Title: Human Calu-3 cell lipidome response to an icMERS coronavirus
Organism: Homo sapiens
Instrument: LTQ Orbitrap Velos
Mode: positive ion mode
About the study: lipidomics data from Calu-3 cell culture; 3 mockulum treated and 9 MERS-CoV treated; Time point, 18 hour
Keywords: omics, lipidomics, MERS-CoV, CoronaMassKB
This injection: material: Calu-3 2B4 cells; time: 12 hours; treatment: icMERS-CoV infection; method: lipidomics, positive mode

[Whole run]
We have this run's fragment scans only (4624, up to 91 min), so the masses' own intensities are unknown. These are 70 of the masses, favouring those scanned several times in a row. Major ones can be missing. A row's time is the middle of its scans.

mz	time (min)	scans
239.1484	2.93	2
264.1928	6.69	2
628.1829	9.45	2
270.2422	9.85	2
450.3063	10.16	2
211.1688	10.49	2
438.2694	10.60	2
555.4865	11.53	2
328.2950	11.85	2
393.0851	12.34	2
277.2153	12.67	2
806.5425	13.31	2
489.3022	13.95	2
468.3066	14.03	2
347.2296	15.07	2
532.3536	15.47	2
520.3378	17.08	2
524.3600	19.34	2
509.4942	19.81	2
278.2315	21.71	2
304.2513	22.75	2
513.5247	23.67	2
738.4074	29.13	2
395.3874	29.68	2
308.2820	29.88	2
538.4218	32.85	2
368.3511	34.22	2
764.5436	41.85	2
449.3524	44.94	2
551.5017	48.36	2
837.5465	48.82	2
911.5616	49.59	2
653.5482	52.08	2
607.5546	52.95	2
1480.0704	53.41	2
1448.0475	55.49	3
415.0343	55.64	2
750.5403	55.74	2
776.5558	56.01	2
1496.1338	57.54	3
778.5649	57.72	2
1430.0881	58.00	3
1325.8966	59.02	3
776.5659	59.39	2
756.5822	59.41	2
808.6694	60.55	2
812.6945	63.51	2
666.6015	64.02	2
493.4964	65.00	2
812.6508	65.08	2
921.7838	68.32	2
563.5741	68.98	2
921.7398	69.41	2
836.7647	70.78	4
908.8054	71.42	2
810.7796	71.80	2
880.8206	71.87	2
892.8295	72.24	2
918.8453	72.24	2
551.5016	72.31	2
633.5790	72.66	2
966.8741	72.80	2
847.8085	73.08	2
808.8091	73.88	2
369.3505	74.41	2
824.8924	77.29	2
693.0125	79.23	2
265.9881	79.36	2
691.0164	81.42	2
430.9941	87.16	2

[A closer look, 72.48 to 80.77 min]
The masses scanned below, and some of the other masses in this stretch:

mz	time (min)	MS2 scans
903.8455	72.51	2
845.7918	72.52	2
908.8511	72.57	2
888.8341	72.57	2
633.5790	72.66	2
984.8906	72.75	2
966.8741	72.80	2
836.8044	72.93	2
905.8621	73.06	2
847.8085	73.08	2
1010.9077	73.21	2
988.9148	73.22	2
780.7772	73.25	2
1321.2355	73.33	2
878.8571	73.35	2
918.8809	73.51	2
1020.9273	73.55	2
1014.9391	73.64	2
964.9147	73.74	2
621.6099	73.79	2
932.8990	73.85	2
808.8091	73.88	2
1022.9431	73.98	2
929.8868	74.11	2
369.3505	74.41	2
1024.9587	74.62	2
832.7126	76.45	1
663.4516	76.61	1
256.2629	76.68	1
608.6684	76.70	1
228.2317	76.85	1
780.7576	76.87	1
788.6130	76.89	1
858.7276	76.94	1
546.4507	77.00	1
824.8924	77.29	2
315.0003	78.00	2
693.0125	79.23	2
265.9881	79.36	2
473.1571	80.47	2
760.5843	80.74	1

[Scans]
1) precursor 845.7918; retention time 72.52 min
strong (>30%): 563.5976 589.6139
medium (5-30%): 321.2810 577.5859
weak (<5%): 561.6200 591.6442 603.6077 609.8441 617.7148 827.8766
Tentative composition C55H105O5+. A better scan would help confirm this.

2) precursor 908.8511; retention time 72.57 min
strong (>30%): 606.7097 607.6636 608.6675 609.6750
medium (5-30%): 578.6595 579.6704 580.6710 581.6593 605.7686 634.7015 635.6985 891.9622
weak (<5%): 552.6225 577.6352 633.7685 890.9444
Ion formula C57H112NO6+; adduct and structure open. The selected precursor is its M+2 isotope peak.

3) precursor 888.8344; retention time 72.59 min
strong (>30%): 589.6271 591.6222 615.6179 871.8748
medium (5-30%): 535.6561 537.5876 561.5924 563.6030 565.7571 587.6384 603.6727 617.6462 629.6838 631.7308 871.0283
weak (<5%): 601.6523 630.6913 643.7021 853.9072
Tentative composition C57H110NO5+. A better scan would help confirm this.

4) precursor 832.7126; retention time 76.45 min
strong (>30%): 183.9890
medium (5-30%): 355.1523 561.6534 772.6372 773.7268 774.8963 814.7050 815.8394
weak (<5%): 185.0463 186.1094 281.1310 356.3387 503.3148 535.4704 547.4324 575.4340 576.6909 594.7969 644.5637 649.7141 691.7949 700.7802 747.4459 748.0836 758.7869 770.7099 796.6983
Tentative composition C48H99NO7P+.

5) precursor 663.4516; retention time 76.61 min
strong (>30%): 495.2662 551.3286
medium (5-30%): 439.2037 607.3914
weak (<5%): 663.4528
Tentatively Tris(2,4-di-tert-butylphenyl)phosphate, CC(C)(C)c1ccc(OP(=O)(Oc2ccc(C(C)(C)C)cc2C(C)(C)C)Oc2ccc(C(C)(C)C)cc2C(C)(C)C)c(C(C)(C)C)c1 (C42H63O4P, [M+H]+). (p = 0.54). Class: Organic phosphoric acids and derivatives.
Assigned peaks:
- m/z 439.2037 C26H32O4P+
- m/z 495.2662 C30H40O4P+ (loss of C12H24)
- m/z 551.3286 C34H48O4P+ (loss of C8H16)
- m/z 607.3914 C38H56O4P+ (loss of C4H8)
- m/z 663.4528 C42H64O4P+ (precursor)
Chance of each structure for C42H63O4P [M+H]+:
- 54% Tris(2,4-di-tert-butylphenyl)phosphate, CC(C)(C)c1ccc(OP(=O)(Oc2ccc(C(C)(C)C)cc2C(C)(C)C)Oc2ccc(C(C)(C)C)cc2C(C)(C)C)c(C(C)(C)C)c1
- 4% tris(3,5-ditert-butylphenyl) phosphate, CC(C)(C)c1cc(OP(=O)(Oc2cc(C(C)(C)C)cc(C(C)(C)C)c2)Oc2cc(C(C)(C)C)cc(C(C)(C)C)c2)cc(C(C)(C)C)c1
- 42% something else

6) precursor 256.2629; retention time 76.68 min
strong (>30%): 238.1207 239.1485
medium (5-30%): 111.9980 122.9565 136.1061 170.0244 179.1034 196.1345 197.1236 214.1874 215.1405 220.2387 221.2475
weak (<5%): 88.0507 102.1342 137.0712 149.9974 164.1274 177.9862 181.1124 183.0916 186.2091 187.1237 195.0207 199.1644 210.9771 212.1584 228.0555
Tentative composition C16H34NO+. Much of the strong signal is not assigned to this ion.

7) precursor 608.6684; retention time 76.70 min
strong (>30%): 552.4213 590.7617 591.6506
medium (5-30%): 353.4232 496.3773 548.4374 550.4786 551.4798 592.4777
Reads as inorganic or metal-containing ion. (p = 0.80)

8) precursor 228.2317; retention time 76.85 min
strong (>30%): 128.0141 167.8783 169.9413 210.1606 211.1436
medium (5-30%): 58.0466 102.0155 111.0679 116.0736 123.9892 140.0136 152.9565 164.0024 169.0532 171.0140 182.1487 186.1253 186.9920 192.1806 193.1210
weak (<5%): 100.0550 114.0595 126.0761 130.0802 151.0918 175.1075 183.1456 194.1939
Tentative composition C14H30NO+. A better scan would help confirm this. Much of the strong signal is not assigned to this ion.

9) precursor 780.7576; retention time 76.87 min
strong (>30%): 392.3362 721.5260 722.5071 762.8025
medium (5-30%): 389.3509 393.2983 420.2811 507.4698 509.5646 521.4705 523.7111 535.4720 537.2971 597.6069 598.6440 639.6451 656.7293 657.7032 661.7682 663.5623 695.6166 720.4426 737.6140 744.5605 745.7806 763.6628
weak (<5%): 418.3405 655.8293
Tentative composition C53H98NO2+. Much of the strong signal is not assigned to this ion.

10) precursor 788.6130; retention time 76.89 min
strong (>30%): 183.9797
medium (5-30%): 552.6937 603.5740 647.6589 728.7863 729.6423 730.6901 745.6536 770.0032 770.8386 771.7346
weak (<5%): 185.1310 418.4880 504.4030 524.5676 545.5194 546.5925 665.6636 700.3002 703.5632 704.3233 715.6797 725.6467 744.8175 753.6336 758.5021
A weak lead: PC 36:1, C44H86NO8P, [M+H]+. (p = 0.58)

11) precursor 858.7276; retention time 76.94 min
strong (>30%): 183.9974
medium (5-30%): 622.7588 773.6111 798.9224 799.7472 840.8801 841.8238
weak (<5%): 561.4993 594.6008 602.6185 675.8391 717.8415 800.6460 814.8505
Tentative composition C50H101NO7P+. This ion alone may not settle the call. Much of the strong signal is not assigned to this ion.

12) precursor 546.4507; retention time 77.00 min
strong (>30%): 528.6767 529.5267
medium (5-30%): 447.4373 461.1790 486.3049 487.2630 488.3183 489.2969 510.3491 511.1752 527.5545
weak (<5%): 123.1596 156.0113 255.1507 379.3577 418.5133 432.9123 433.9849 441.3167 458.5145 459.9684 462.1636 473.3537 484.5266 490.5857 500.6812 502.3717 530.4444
Tentative composition C34H60NO4+. A better scan would help confirm this. Much of the strong signal is not assigned to this ion.

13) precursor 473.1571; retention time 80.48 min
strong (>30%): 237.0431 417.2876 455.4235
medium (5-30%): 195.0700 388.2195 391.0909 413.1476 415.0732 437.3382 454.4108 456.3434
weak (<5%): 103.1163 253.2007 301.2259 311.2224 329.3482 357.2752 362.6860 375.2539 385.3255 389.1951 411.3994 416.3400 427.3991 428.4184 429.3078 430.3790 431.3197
Tentative composition C23H26ClN4O5+.

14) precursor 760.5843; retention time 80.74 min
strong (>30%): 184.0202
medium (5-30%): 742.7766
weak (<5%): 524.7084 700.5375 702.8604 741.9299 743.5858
Tentative composition C42H83NO8P+. A better scan would help confirm this.

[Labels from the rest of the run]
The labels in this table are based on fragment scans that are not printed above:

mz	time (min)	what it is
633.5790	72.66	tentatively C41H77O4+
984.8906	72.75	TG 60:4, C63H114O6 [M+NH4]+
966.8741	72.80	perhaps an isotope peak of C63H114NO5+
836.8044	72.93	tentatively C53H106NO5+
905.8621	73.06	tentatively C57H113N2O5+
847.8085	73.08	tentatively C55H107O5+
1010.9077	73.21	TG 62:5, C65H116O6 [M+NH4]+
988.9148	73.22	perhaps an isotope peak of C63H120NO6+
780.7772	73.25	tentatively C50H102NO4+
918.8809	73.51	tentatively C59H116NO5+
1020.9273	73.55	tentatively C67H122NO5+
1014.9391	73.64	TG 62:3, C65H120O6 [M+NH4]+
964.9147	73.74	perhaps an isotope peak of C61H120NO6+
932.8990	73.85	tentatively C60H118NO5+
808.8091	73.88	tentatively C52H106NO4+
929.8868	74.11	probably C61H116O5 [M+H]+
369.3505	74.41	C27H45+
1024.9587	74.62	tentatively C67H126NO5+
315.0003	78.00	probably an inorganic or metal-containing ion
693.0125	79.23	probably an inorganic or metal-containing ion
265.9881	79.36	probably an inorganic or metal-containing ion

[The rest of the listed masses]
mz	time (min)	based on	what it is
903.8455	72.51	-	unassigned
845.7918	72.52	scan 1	tentatively C55H105O5+
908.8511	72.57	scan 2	perhaps an isotope peak of C57H112NO6+
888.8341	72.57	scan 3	tentatively C57H110NO5+
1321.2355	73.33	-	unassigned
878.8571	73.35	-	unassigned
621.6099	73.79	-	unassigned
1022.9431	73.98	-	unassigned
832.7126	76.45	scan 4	tentatively C48H99NO7P+
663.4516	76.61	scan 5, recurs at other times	tentatively Tris(2,4-di-tert-butylphenyl)phosphate, C42H63O4P [M+H]+, usually a lab contaminant (perhaps background, or a peak's tail)
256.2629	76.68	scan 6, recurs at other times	tentatively C16H34NO+ (the spectrum may be mixed) (perhaps background, or a peak's tail)
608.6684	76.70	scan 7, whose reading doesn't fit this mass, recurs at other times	unassigned (perhaps background, or a peak's tail)
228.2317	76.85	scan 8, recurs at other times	tentatively C14H30NO+ (the spectrum may be mixed) (perhaps background, or a peak's tail)
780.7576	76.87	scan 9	tentatively C53H98NO2+ (the spectrum may be mixed)
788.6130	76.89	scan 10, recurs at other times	tentatively PC 36:1, C44H86NO8P [M+H]+ (perhaps background, or a peak's tail)
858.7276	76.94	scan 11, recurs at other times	tentatively C50H101NO7P+ (the spectrum may be mixed) (perhaps background, or a peak's tail)
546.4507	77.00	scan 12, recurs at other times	tentatively C34H60NO4+ (the spectrum may be mixed) (perhaps background, or a peak's tail)
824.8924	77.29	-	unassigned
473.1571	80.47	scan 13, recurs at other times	tentatively C23H26ClN4O5+ (perhaps background, or a peak's tail)
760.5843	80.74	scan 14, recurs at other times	tentatively C42H83NO8P+ (perhaps background, or a peak's tail)